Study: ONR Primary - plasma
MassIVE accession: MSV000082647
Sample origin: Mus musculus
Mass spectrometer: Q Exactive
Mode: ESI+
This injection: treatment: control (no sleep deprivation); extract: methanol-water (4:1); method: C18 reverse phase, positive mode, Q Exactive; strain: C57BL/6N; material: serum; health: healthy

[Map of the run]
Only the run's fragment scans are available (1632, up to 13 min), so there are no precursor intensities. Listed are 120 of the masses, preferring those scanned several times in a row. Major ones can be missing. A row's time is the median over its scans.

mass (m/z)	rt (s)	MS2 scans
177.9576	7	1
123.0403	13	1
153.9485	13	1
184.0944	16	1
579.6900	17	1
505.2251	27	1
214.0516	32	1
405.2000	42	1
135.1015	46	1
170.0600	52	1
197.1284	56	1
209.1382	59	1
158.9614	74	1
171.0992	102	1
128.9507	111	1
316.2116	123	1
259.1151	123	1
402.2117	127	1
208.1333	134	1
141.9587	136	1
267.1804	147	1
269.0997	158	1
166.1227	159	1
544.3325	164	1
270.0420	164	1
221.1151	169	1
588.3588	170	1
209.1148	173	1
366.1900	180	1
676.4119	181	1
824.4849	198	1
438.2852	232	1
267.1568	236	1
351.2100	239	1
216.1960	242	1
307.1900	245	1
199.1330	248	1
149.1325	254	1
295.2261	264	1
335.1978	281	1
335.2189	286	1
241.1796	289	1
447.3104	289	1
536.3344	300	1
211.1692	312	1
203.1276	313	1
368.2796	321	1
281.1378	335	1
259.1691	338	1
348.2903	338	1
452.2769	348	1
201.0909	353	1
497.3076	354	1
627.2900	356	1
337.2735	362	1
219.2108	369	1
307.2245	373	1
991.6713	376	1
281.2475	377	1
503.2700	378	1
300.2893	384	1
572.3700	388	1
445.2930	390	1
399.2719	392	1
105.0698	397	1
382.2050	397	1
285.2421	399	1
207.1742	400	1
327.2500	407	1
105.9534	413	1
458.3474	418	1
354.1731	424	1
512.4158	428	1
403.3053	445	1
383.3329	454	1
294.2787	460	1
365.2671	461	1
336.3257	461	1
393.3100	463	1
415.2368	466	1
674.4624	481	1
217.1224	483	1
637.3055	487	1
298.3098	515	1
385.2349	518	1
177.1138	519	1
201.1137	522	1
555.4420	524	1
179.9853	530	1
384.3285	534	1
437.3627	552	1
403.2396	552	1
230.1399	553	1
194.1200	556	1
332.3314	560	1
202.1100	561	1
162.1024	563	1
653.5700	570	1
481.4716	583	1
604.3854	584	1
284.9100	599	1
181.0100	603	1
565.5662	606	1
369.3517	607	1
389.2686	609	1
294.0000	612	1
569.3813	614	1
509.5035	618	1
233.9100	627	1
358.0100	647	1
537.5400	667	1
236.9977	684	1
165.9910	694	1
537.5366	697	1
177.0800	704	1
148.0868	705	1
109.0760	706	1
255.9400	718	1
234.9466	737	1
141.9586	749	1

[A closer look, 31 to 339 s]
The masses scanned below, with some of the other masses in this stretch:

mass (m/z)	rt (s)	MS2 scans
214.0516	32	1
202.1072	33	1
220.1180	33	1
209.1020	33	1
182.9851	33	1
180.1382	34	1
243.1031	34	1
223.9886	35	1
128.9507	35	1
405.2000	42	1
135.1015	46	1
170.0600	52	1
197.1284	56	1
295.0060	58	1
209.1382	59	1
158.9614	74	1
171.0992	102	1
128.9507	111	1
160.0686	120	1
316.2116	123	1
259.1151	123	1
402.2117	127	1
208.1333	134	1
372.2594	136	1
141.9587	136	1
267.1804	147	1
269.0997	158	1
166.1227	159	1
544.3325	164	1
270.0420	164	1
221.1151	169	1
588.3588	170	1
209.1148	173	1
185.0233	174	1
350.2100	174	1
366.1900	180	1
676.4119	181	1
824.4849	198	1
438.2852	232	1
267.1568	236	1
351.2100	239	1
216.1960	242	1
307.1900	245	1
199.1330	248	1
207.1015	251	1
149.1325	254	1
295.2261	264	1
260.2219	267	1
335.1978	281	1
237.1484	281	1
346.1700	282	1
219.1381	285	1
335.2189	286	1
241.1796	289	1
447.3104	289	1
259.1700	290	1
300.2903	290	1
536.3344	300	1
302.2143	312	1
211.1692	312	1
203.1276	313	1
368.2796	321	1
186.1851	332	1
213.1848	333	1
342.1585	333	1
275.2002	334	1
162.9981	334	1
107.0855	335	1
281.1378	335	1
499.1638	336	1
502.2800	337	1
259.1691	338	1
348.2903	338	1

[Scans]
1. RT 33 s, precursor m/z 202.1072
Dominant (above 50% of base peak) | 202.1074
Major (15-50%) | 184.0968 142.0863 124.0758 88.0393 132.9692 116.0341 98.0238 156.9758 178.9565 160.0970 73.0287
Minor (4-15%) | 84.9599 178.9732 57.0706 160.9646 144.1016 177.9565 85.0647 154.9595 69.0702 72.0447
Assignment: [M+H-H2O]+ of C9H17NO5; best candidate, uncertain: pantothenic acid, CC(C)(CO)C(O)C(=O)NCCC(=O)O. Estimated probability 0.59.
Peak formulas, by exact mass: m/z 57.0706 C4H9+ (C5H7NO4 lost); m/z 69.0702 C5H9+ (C4H7NO4 lost); m/z 72.0447 C3H6NO+ (C6H10O3 lost); m/z 73.0287 C3H5O2+ (C6H11NO2 lost); m/z 85.0647 C5H9O+ (C4H7NO3 lost); m/z 88.0393 C3H6NO2+ (C6H10O2 lost); m/z 98.0238 C4H4NO2+ (C5H12O2 lost); m/z 116.0341 C4H6NO3+ (C5H10O lost); m/z 124.0758 C7H10NO+ (C2H6O3 lost); m/z 142.0863 C7H12NO2+ (C2H4O2 lost); m/z 144.1016 C7H14NO2+ (C2H2O2 lost); m/z 160.0970 C7H14NO3+ (C2H2O lost); m/z 184.0968 C9H14NO3+ (H2O lost); m/z 202.1074 C9H16NO4+ precursor
Chance of each structure for C9H17NO5 [M+H-H2O]+: pantothenic acid, CC(C)(CO)C(O)C(=O)NCCC(=O)O: 0.59; CC(C)(C(O)C=O)C(O)C(=O)NCCO (in silico): 0.06; CC(C)(CO)C(O)C(=O)OCCC(N)=O: 0.04; other: 0.31

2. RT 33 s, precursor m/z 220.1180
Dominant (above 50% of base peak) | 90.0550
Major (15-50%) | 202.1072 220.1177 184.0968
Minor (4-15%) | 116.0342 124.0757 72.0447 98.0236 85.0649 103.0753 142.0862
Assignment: Comes out with scan 1, and together they fit one molecule, C9H17NO5, as [M+H-H2O]+ there and [M+H]+ here. C9H17NO5, seen as [M+H]+. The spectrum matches pantothenic acid, CC(C)(CO)C(O)C(=O)NCCC(=O)O (MSI level 2). Compound class: Organic oxygen compounds / Organooxygen compounds.
Peak formulas, by exact mass: m/z 72.0447 C3H6NO+ (C6H12O4 lost); m/z 85.0649 C5H9O+ (C4H9NO4 lost); m/z 90.0550 C3H8NO2+ (C6H10O3 lost); m/z 98.0236 C4H4NO2+; m/z 103.0753 C5H11O2+ (C4H7NO3 lost); m/z 116.0342 C4H6NO3+ (C5H12O2 lost); m/z 124.0757 C7H10NO+; m/z 142.0862 C7H12NO2+ (C2H6O3 lost); m/z 184.0968 C9H14NO3+ (2 H2O lost); m/z 202.1072 C9H16NO4+ (H2O lost); m/z 220.1177 C9H18NO5+ precursor

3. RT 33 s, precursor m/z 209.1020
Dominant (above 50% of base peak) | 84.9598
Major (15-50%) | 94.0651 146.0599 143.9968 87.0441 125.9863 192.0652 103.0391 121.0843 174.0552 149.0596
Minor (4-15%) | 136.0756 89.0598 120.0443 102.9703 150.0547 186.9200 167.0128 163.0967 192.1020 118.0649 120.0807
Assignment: The ion is C8H17O6+. A better scan would help confirm this. Some main peaks are unassigned, so the spectrum may be mixed.

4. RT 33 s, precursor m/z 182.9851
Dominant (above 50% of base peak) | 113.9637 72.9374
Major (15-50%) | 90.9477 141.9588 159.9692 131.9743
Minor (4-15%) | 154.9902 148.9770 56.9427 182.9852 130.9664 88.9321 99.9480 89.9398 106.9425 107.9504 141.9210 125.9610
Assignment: Likely inorganic or metal-containing ion. Estimated probability 0.80.

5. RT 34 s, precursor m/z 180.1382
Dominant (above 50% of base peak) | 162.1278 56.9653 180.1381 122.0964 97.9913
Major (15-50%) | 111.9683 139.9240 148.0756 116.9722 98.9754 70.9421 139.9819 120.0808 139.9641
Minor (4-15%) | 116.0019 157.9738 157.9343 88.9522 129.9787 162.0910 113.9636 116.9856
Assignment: Best ion formula, uncertain: C11H18NO+. Some main peaks are unassigned, so the spectrum may be mixed.

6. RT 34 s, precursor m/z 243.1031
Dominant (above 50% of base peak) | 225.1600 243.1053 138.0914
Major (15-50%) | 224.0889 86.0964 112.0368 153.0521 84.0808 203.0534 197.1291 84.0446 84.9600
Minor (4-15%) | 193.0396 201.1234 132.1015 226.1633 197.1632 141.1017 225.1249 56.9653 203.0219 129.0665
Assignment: The ion is C9H17NNaO5+. What was isolated is the M+1 isotope of that ion. Estimated probability 0.95.

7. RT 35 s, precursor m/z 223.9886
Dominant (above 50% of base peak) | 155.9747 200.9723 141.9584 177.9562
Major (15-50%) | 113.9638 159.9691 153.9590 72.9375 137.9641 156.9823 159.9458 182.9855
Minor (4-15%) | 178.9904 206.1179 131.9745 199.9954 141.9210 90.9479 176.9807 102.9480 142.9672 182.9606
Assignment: Likely inorganic or metal-containing ion. Estimated probability 0.80.

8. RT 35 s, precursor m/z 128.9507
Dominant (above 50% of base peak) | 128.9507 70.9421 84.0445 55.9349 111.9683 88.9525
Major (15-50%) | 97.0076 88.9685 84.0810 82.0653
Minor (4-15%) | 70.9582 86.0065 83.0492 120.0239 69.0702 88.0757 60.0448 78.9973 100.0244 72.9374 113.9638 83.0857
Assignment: Likely inorganic or metal-containing ion. Estimated probability 0.80.

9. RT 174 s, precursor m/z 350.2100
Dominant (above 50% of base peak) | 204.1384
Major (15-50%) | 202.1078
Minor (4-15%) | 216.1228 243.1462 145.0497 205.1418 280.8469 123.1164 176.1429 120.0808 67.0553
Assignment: Fragments with one fitting formula: 145.0497 C6H9O4+, 123.1164 C9H15+. Ranked ion formulas (unconfirmed): C23H28NO2+ 0.14. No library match.

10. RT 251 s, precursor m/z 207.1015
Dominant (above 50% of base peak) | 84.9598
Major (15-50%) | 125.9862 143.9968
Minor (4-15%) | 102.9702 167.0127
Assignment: Likely calcium adduct ion: CaC6H19N2O3+. Estimated probability 0.75.

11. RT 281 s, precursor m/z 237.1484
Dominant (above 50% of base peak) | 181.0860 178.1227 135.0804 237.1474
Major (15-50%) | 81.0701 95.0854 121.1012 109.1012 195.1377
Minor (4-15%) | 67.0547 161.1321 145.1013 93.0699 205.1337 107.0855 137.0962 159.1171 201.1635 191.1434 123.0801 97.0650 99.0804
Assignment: The ion is C14H21O3+. Estimated probability 0.98.
Peak formulas, by exact mass: m/z 67.0547 C5H7+ (C9H14O3 lost); m/z 81.0701 C6H9+ (C8H12O3 lost); m/z 93.0699 C7H9+ (C7H12O3 lost); m/z 95.0854 C7H11+ (C7H10O3 lost); m/z 97.0650 C6H9O+ (C8H12O2 lost); m/z 99.0804 C6H11O+ (C8H10O2 lost); m/z 107.0855 C8H11+ (C6H10O3 lost); m/z 109.1012 C8H13+ (C6H8O3 lost); m/z 121.1012 C9H13+ (C5H8O3 lost); m/z 123.0801 C8H11O+ (C6H10O2 lost); m/z 135.0804 C9H11O+ (C5H10O2 lost); m/z 137.0962 C9H13O+ (C5H8O2 lost); m/z 145.1013 C11H13+ (C3H8O3 lost); m/z 159.1171 C12H15+ (C2H6O3 lost); m/z 161.1321 C12H17+ (C2H4O3 lost); m/z 181.0860 C10H13O3+ (C4H8 lost); m/z 191.1434 C13H19O+ (CH2O2 lost); m/z 195.1377 C12H19O2+ (C2H2O lost); m/z 237.1474 C14H21O3+ precursor

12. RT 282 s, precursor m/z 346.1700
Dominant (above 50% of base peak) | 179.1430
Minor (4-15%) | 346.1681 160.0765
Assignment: The ion is C16H28NO5S+. Estimated probability 0.92.
Peak formulas, by exact mass: m/z 160.0765 C10H10NO+; m/z 179.1430 C12H19O+ (C4H9NO4S lost); m/z 346.1681 C16H28NO5S+ precursor

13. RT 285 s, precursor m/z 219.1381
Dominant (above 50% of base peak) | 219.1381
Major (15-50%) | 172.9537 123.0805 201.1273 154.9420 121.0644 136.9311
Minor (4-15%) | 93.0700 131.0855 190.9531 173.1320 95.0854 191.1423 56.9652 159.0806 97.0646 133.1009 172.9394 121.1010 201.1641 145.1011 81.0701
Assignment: Neutral losses: H2O to 201.1273, CO to 191.1423, CH2O2 to 173.1320. Fragments with one fitting formula: 173.1320 C13H17+, 145.1011 C11H13+, 133.1009 C10H13+, 131.0855 C10H11+, 123.0805 C8H11O+, 121.1010 C9H13+, 121.0644 C8H9O+, 97.0646 C6H9O+, 95.0854 C7H11+, 93.0700 C7H9+, 81.0701 C6H9+. No formula scored well. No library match.

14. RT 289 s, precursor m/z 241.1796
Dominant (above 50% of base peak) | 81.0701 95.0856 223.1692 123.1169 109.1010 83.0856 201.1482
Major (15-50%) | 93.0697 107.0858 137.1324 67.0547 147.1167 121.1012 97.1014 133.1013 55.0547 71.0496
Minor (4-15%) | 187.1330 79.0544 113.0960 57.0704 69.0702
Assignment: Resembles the [M+H-H2O]+ spectrum of FA 18:1;O2 (m/z 297.2424); the precursor differs by -C4H8. That gives C14H25O3+. Treat the relationship as a lead only.
Peak formulas, by exact mass: m/z 55.0547 C4H7+ (C10H18O3 lost); m/z 57.0704 C4H9+ (C10H16O3 lost); m/z 67.0547 C5H7+ (C9H18O3 lost); m/z 69.0702 C5H9+ (C9H16O3 lost); m/z 71.0496 C4H7O+ (C10H18O2 lost); m/z 79.0544 C6H7+ (C8H18O3 lost); m/z 81.0701 C6H9+ (C8H16O3 lost); m/z 83.0856 C6H11+ (C8H14O3 lost); m/z 93.0697 C7H9+ (C7H16O3 lost); m/z 95.0856 C7H11+ (C7H14O3 lost); m/z 97.1014 C7H13+ (C7H12O3 lost); m/z 107.0858 C8H11+ (C6H14O3 lost); m/z 109.1010 C8H13+ (C6H12O3 lost); m/z 121.1012 C9H13+ (C5H12O3 lost); m/z 123.1169 C9H15+ (C5H10O3 lost); m/z 137.1324 C10H17+ (C4H8O3 lost); m/z 147.1167 C11H15+; m/z 223.1692 C14H23O2+ (H2O lost)

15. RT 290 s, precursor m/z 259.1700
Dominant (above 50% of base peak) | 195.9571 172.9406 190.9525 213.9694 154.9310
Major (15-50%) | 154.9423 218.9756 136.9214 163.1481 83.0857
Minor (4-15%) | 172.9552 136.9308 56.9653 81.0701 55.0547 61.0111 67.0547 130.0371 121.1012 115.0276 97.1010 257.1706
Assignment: Fragments with one fitting formula: 163.1481 C12H19+, 121.1012 C9H13+, 97.1010 C7H13+, 83.0857 C6H11+, 81.0701 C6H9+, 67.0547 C5H7+, 55.0547 C4H7+. No formula scored well. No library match.

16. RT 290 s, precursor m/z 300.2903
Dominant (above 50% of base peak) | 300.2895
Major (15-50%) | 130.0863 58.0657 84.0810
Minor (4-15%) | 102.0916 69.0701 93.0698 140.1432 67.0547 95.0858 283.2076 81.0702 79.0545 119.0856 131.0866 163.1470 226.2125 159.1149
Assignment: The ion is C18H38NO2+. Estimated probability 0.95.
Peak formulas, by exact mass: m/z 58.0657 C3H8N+; m/z 67.0547 C5H7+; m/z 69.0701 C5H9+; m/z 79.0545 C6H7+; m/z 81.0702 C6H9+; m/z 84.0810 C5H10N+; m/z 93.0698 C7H9+; m/z 95.0858 C7H11+; m/z 102.0916 C5H12NO+ (C13H26O lost); m/z 119.0856 C9H11+; m/z 130.0863 C6H12NO2+ (C12H26 lost); m/z 140.1432 C9H18N+ (C9H20O2 lost); m/z 300.2895 C18H38NO2+ precursor

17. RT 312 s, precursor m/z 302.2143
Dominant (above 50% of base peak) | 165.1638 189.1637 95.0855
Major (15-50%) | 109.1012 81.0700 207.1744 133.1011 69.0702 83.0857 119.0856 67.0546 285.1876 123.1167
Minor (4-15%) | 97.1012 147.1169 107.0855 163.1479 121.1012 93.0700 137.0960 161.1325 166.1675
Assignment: Best ion formula, uncertain: C16H32NO2S+. Estimated probability 0.81.
Peak formulas, by exact mass: m/z 67.0546 C5H7+; m/z 69.0702 C5H9+; m/z 81.0700 C6H9+; m/z 83.0857 C6H11+; m/z 93.0700 C7H9+; m/z 95.0855 C7H11+; m/z 97.1012 C7H13+; m/z 107.0855 C8H11+; m/z 109.1012 C8H13+ (C8H19NO2S lost); m/z 119.0856 C9H11+; m/z 121.1012 C9H13+; m/z 123.1167 C9H15+ (C7H17NO2S lost); m/z 133.1011 C10H13+; m/z 137.0960 C9H13O+; m/z 147.1169 C11H15+; m/z 161.1325 C12H17+; m/z 163.1479 C12H19+; m/z 165.1638 C12H21+ (C4H11NO2S lost); m/z 189.1637 C14H21+; m/z 207.1744 C14H23O+; m/z 285.1876 C16H29O2S+ (NH3 lost)

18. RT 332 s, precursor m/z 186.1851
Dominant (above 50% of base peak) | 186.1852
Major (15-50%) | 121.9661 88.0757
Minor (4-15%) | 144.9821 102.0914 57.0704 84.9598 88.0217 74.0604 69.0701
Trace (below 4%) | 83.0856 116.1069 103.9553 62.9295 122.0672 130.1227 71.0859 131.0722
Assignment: The ion is C11H24NO+.

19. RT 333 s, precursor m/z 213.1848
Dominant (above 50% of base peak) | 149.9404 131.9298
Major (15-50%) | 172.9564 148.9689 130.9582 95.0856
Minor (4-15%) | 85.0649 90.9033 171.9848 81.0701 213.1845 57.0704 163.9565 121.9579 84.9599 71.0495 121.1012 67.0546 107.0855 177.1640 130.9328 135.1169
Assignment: Best ion formula, uncertain: C13H25O2+. Some main peaks are unassigned, so the spectrum may be mixed.

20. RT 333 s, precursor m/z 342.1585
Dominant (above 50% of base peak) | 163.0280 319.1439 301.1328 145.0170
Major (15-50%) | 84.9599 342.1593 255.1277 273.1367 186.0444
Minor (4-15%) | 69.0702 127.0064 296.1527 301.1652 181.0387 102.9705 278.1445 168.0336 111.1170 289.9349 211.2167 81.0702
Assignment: Likely metal adduct ion. Estimated probability 0.57.

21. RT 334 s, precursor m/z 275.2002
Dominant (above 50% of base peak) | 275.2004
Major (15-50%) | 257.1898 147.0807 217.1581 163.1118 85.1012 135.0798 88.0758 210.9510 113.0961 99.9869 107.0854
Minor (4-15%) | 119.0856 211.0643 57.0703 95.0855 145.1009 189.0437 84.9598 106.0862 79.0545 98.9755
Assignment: Neutral losses: H2O to 257.1898. Fragments with one fitting formula: 163.1118 C11H15O+, 145.1009 C11H13+, 119.0856 C9H11+, 113.0961 C7H13O+, 107.0854 C8H11+, 95.0855 C7H11+, 85.1012 C6H13+, 79.0545 C6H7+, 57.0703 C4H9+. No formula scored well. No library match.

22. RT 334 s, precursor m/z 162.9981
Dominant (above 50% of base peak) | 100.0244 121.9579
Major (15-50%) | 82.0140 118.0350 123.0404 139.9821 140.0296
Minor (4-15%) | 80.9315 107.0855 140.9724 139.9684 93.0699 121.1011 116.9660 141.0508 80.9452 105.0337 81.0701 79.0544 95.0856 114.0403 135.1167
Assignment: No formula scored well. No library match.

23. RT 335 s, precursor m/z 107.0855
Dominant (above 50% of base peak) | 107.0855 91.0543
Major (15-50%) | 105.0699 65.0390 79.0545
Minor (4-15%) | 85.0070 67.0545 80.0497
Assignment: The ion is C8H11+. Estimated probability 1.00.
Peak formulas, by exact mass: m/z 65.0390 C5H5+ (C3H6 lost); m/z 67.0545 C5H7+ (C3H4 lost); m/z 79.0545 C6H7+ (C2H4 lost); m/z 91.0543 C7H7+ (CH4 lost); m/z 107.0855 C8H11+ precursor

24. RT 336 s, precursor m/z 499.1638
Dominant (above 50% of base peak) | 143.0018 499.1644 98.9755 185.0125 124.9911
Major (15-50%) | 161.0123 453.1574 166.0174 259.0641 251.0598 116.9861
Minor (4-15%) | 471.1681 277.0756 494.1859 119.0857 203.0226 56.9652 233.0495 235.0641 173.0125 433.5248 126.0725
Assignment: Neutral losses: CO to 471.1681, CH2O2 to 453.1574. Fragments with one fitting formula: 119.0857 C9H11+. Ranked ion formulas (unconfirmed): C23H33O8P2+ 0.43. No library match.

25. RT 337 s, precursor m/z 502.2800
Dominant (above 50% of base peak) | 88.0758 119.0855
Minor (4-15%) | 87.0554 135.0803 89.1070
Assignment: Fragments with one fitting formula: 135.0803 C9H11O+, 119.0855 C9H11+, 89.1070 C4H13N2+, 88.0758 C4H10NO+, 87.0554 C3H7N2O+. No formula scored well. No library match.

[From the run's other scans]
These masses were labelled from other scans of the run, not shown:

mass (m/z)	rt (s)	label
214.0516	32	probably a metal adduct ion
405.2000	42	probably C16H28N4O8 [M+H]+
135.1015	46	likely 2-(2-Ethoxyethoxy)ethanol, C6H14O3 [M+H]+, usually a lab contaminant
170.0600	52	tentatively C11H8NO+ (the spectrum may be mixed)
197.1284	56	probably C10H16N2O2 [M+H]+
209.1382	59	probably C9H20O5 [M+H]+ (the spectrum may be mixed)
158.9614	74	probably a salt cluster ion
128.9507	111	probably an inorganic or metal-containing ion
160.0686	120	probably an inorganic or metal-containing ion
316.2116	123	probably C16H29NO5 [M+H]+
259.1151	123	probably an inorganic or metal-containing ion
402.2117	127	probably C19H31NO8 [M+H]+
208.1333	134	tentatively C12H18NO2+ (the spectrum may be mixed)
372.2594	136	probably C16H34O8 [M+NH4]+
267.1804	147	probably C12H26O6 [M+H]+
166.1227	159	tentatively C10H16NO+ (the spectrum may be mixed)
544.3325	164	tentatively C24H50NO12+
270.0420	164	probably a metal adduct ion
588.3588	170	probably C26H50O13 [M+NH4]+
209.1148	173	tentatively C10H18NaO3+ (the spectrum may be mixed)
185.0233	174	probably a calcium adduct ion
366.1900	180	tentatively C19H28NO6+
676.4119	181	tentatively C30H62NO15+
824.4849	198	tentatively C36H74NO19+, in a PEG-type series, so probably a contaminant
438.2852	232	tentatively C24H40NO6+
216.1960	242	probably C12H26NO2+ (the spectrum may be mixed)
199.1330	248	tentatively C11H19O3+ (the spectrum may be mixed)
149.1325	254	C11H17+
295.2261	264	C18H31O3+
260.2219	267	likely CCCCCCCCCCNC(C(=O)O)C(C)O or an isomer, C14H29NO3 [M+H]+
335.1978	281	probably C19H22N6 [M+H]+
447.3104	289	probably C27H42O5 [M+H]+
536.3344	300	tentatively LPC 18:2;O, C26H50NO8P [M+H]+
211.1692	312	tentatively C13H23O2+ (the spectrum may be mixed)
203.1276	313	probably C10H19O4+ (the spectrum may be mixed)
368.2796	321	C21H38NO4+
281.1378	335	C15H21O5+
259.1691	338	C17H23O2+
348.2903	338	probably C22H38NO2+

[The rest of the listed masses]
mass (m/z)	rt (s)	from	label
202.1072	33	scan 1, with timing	probably [M+H-H2O]+ of the molecule that gives 220.1180 (putatively pantothenic acid)
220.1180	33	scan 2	putatively pantothenic acid, C9H17NO5 [M+H]+
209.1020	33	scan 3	probably C8H17O6+ (the spectrum may be mixed)
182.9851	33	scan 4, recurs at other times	probably an inorganic or metal-containing ion (perhaps background, or a peak's tail)
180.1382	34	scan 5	tentatively C11H18NO+ (the spectrum may be mixed)
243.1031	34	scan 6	perhaps an isotope peak of C9H17NNaO5+
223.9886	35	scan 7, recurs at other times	probably an inorganic or metal-containing ion (perhaps background, or a peak's tail)
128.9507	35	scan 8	probably an inorganic or metal-containing ion
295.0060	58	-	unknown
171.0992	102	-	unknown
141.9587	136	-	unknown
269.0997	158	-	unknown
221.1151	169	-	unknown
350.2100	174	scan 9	unknown
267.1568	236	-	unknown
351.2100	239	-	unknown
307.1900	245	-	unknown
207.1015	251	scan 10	probably a calcium adduct ion
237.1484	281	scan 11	C14H21O3+
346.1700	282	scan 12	C16H28NO5S+
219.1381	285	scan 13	unknown
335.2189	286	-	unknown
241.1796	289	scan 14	C14H25O3+
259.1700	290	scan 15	unknown
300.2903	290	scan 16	C18H38NO2+
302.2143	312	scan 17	tentatively C16H32NO2S+
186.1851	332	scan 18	probably C11H24NO+
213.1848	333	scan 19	tentatively C13H25O2+ (the spectrum may be mixed)
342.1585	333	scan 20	probably a metal adduct ion
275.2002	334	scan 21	unknown
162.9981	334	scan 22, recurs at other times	unknown (perhaps background, or a peak's tail)
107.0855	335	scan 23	C8H11+
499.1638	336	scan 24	unknown
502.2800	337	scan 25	unknown

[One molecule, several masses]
- At 33 s, 2 masses probably come from one molecule, putatively pantothenic acid (C9H17NO5): 220.1180 [M+H]+ and 202.1072 [M+H-H2O]+.